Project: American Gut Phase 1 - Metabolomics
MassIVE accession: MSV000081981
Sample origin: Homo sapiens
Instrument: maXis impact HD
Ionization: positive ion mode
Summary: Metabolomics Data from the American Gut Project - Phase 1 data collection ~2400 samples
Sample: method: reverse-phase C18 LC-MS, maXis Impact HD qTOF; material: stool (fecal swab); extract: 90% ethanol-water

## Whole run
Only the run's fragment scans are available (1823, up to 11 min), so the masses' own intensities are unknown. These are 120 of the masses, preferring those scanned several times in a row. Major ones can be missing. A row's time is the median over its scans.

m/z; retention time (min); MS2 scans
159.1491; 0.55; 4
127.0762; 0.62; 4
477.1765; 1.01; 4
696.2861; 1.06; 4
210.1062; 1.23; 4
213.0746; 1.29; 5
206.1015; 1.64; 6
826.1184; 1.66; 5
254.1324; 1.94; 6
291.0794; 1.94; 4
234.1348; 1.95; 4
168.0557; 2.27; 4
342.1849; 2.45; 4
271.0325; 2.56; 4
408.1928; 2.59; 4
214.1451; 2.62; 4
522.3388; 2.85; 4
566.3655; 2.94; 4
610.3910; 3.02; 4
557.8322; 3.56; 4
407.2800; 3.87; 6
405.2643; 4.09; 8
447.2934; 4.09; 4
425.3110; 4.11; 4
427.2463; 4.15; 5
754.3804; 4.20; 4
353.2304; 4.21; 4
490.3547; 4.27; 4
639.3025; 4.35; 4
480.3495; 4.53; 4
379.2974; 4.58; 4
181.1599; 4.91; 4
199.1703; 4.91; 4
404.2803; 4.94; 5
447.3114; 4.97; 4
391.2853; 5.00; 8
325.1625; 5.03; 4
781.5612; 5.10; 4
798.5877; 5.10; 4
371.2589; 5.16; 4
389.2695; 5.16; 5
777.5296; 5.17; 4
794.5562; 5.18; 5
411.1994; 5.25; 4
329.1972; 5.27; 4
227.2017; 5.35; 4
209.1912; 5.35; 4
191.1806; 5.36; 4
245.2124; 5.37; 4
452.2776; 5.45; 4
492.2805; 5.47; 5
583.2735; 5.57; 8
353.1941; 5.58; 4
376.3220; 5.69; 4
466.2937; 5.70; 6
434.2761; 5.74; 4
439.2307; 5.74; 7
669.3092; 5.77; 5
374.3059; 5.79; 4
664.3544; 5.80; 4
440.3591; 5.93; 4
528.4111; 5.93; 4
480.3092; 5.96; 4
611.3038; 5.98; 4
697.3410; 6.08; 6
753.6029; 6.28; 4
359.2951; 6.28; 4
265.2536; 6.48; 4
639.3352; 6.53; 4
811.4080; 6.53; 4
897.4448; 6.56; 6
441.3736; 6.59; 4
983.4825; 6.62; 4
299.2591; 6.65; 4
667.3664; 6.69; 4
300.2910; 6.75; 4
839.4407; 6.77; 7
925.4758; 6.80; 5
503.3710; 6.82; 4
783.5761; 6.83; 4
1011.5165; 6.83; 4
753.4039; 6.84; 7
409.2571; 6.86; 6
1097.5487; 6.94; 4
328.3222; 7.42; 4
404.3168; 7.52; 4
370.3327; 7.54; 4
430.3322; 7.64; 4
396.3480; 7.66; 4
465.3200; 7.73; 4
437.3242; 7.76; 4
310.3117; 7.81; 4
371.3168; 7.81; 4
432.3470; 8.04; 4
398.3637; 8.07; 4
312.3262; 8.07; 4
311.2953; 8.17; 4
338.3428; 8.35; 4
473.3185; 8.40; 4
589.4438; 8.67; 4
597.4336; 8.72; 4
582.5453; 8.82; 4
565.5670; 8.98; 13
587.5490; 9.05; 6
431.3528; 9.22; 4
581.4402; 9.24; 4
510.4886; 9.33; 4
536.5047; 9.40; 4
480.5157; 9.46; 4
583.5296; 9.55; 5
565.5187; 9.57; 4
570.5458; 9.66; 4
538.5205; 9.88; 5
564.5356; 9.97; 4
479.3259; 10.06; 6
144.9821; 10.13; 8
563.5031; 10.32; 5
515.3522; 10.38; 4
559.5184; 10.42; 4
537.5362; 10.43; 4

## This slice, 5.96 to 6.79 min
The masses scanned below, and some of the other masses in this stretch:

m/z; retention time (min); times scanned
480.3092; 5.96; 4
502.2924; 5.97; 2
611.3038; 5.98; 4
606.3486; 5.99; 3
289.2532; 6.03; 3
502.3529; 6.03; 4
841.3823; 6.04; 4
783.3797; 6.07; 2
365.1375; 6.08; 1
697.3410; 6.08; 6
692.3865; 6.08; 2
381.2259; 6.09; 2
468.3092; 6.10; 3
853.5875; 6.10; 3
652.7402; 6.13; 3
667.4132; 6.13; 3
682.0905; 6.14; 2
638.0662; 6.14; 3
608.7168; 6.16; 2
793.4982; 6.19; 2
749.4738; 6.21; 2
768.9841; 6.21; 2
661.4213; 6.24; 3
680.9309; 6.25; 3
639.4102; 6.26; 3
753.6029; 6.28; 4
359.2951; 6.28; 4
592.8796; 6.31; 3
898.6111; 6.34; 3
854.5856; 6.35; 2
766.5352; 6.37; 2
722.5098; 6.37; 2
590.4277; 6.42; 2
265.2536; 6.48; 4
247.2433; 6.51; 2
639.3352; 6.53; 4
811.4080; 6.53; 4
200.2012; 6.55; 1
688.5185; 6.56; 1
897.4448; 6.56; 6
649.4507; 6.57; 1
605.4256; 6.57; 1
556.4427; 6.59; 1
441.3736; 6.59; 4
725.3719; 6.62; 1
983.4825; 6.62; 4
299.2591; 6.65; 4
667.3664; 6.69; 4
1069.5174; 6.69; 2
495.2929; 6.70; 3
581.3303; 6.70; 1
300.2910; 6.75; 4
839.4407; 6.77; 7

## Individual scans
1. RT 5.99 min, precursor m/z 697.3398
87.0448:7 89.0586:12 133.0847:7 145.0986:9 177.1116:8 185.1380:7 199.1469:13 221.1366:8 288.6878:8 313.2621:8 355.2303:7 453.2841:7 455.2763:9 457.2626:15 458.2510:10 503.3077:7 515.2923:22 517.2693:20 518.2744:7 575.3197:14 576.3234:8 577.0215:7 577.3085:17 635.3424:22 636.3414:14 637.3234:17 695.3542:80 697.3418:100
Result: Ion formula probably C33H54NaO14+. A better scan would help confirm this. (p = 0.72)

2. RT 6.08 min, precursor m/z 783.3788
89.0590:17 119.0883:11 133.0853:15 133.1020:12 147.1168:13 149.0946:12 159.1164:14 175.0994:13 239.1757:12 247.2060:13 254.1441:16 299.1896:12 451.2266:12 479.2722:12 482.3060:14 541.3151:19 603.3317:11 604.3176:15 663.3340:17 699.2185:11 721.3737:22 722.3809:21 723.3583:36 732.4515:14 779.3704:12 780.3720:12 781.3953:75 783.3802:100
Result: Precursor loses C2H4O2 to 723.3583. Low-mass fragments fit 89.0590 C4H9O2+. Possible markers: 89.0590 (polyethylene glycol unit).

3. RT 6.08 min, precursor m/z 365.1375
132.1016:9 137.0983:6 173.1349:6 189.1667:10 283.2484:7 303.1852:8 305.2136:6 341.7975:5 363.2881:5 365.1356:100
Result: Ion formula probably C20H22NaO5+. A better scan would help confirm this.

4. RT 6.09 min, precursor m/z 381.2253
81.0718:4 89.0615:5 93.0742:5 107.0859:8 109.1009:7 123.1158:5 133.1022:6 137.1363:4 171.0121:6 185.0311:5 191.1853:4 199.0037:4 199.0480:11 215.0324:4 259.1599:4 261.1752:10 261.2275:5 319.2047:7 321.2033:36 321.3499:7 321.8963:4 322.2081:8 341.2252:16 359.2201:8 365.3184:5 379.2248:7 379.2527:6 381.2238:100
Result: Ion formula probably C19H34NaO6+.

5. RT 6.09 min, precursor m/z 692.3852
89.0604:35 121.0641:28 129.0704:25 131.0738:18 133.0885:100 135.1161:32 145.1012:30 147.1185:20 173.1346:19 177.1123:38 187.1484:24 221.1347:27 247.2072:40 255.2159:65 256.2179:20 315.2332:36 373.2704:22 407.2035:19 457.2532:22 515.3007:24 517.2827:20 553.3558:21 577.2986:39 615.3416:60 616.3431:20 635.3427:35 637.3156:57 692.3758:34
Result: Ion formula probably C33H58NO14+. A better scan would help confirm this. (p = 0.73)

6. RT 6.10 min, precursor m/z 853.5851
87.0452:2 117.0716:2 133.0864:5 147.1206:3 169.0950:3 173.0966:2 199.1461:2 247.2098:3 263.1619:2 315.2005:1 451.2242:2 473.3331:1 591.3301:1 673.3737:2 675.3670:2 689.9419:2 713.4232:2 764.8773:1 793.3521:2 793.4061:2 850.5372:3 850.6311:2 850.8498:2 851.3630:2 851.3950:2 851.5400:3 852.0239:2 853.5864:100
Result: Ion formula probably C42H86NaO15+. This ion alone may not settle the call.

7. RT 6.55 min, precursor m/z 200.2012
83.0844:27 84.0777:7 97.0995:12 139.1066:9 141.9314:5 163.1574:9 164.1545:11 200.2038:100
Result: Ion formula probably C12H26NO+.

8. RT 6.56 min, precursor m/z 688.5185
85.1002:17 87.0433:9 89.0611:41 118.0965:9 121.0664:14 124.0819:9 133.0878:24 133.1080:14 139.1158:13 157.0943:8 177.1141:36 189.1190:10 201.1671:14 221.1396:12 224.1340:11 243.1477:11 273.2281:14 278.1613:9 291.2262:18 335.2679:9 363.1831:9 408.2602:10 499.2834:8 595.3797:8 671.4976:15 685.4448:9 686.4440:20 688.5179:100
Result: The ion is C34H74NO12+. A better scan would help confirm this. (p = 0.91)

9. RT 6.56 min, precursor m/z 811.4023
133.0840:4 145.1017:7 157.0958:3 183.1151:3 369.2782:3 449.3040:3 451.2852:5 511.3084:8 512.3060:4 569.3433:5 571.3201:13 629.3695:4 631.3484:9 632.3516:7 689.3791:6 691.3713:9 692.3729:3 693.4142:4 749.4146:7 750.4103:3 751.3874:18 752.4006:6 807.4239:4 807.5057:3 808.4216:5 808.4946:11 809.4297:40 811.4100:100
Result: Ion formula probably C39H64NaO16+. A better scan would help confirm this. (p = 0.59)

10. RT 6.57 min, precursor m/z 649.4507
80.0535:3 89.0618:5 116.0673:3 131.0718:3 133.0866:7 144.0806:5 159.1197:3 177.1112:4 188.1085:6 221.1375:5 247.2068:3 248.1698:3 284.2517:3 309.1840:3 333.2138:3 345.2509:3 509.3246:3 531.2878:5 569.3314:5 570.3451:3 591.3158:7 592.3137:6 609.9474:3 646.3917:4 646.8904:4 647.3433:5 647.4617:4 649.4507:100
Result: Ion formula probably C32H66NaO11+. A better scan would help confirm this.

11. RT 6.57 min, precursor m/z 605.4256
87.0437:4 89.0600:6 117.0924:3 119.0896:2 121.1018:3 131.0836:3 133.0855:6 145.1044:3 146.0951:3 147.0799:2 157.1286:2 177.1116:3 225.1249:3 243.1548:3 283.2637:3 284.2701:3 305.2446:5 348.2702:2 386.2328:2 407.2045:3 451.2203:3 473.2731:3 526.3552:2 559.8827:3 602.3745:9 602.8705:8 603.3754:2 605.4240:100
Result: Ion formula probably C30H62NaO10+. A better scan would help confirm this. (p = 0.85)

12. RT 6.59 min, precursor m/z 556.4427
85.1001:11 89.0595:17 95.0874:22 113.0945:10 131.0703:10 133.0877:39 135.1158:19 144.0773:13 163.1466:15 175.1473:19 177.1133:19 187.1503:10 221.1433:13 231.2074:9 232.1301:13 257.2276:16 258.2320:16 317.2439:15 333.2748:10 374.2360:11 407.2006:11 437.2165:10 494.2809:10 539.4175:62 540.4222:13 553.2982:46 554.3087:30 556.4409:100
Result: Ion formula probably C28H62NO9+.

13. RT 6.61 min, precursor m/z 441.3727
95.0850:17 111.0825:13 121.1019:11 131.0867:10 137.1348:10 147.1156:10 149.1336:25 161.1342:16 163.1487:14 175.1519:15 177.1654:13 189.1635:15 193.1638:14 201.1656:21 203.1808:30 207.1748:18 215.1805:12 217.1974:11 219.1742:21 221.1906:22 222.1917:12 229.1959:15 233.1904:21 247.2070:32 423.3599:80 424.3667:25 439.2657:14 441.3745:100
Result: The ion is C30H49O2+. (p = 1.00) Likely class: Prenol lipids.

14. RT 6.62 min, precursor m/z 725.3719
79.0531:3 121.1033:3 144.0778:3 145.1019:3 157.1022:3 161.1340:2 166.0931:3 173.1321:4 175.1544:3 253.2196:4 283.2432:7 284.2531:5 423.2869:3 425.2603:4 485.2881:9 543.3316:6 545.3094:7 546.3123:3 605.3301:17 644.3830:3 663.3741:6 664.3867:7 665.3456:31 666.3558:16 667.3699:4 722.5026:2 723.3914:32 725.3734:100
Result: Ion formula probably C35H58NaO14+. A better scan would help confirm this. (p = 0.66)

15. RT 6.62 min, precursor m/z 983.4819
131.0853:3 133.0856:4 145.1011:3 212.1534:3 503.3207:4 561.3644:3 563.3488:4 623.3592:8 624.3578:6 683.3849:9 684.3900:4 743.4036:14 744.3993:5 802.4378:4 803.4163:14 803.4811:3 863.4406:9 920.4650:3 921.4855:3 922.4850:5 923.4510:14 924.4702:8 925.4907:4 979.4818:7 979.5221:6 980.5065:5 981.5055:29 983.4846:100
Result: Ion formula probably C47H76NaO20+. A better scan would help confirm this. (p = 0.76)

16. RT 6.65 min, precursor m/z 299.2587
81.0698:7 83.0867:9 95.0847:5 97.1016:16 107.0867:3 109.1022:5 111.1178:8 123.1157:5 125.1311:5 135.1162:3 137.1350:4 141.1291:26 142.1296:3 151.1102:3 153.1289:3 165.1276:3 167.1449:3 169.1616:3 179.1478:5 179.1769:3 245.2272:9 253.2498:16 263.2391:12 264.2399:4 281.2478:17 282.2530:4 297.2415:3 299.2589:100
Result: Likely formula C18H34O3 ([M+H]+, ion C18H35O3+). (p = 0.86).
Candidates for C18H34O3 [M+H]+, with the chance of each: 10-Oxooctadecanoic acid, CCCCCCCCC(=O)CCCCCCCCC(=O)O (0.26); FA 18:1+1O, CCCCCCCCC1OC1CCCCCCCC(=O)O (0.05); not listed (0.69)

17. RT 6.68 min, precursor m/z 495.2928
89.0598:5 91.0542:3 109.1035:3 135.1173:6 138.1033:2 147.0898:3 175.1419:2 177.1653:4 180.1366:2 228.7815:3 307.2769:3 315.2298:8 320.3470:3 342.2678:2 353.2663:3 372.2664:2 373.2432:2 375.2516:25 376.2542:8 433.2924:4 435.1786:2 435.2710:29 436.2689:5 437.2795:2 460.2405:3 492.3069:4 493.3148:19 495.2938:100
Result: Ion formula probably C25H44NaO8+. A better scan would help confirm this. (p = 0.71)

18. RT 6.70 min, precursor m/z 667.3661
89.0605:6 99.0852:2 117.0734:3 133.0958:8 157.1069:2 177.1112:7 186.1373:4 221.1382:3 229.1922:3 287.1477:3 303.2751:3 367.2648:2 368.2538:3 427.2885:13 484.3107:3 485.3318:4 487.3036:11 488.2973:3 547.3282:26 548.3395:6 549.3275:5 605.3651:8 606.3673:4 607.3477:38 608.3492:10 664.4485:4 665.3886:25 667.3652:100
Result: Precursor loses C2H4O2 to 607.3477, C6H12O6 to 487.3036. Low-mass fragments fit 89.0605 C4H9O2+. Possible markers: 89.0605 (polyethylene glycol unit).

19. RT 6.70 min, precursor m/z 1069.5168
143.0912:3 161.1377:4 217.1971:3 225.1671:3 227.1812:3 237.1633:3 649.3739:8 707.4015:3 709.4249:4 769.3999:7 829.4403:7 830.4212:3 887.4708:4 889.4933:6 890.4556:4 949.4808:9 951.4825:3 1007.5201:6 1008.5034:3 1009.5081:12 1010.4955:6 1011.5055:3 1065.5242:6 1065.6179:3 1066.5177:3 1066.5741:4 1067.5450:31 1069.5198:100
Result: Ion formula probably C51H82NaO22+. A better scan would help confirm this. (p = 0.82)

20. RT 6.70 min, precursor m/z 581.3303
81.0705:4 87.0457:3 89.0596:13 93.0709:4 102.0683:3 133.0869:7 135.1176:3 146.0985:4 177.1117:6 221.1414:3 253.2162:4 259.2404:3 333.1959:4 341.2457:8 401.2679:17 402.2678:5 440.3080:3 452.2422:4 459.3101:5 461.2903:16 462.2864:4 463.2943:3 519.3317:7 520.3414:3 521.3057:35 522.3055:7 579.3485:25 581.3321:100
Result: Ion formula probably C29H50NaO10+. (p = 0.57)

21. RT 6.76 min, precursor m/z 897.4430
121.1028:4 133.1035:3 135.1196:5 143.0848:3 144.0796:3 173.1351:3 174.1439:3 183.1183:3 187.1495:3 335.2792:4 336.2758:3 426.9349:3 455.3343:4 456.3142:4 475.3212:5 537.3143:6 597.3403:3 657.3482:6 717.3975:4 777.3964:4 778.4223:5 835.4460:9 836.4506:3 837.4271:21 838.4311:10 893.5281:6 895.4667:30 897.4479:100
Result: Ion formula probably C50H66NaO13+. A better scan would help confirm this. (p = 0.72)

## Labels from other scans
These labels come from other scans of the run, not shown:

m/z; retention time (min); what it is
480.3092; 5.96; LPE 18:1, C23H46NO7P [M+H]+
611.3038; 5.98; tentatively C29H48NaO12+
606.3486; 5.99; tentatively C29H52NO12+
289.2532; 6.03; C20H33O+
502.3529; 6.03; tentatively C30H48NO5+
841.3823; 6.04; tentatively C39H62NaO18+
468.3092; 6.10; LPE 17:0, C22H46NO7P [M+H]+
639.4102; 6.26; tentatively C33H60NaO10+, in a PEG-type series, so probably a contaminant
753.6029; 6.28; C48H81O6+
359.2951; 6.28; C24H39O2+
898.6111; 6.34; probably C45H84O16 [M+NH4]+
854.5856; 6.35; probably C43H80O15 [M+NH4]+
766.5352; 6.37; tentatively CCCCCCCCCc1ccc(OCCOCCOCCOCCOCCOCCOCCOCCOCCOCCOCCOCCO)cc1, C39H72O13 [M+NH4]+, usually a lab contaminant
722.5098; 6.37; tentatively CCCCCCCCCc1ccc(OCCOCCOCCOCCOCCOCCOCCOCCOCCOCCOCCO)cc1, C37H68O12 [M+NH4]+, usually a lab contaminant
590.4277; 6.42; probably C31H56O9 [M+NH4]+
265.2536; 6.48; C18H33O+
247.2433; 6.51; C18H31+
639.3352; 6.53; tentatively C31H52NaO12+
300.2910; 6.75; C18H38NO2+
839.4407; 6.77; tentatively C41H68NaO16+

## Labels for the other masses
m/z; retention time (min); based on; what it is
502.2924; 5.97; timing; probably [M+Na]+ of the molecule that gives 480.3092 (LPE 18:1)
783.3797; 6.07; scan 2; unlabelled
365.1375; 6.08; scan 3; tentatively C20H22NaO5+
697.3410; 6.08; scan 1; tentatively C33H54NaO14+
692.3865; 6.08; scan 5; tentatively C33H58NO14+
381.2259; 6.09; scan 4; tentatively C19H34NaO6+
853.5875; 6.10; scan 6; tentatively C42H86NaO15+
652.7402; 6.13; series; likely an ethoxylated polymer, one of a series 44.026 Da apart in neutral mass
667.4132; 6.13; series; likely an ethoxylated polymer, one of a series 44.026 Da apart in neutral mass
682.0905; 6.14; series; likely an ethoxylated polymer, one of a series 44.026 Da apart in neutral mass
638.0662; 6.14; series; likely an ethoxylated polymer, one of a series 44.026 Da apart in neutral mass
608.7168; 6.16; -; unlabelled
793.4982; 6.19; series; likely an ethoxylated polymer, one of a series 44.026 Da apart in neutral mass
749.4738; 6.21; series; likely an ethoxylated polymer, one of a series 44.026 Da apart in neutral mass
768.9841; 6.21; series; likely an ethoxylated polymer, one of a series 44.026 Da apart in neutral mass
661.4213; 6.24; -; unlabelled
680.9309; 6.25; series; likely an ethoxylated polymer, one of a series 44.026 Da apart in neutral mass
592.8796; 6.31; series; likely an ethoxylated polymer, one of a series 44.026 Da apart in neutral mass
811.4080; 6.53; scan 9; tentatively C39H64NaO16+
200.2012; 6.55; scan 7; tentatively C12H26NO+
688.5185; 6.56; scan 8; probably C34H74NO12+
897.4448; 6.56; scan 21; tentatively C50H66NaO13+
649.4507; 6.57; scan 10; tentatively C32H66NaO11+
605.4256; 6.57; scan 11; tentatively C30H62NaO10+
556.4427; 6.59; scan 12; tentatively C28H62NO9+
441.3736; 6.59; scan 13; C30H49O2+
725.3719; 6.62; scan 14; tentatively C35H58NaO14+
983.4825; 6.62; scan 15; tentatively C47H76NaO20+
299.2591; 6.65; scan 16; probably C18H34O3 [M+H]+
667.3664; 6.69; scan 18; unlabelled
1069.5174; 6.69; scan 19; tentatively C51H82NaO22+
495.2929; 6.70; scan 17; tentatively C25H44NaO8+
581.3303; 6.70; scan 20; tentatively C29H50NaO10+

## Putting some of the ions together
- At 5.96 min, 2 masses probably come from one molecule, LPE 18:1 (C23H46NO7P): 480.3092 [M+H]+ and 502.2924 [M+Na]+.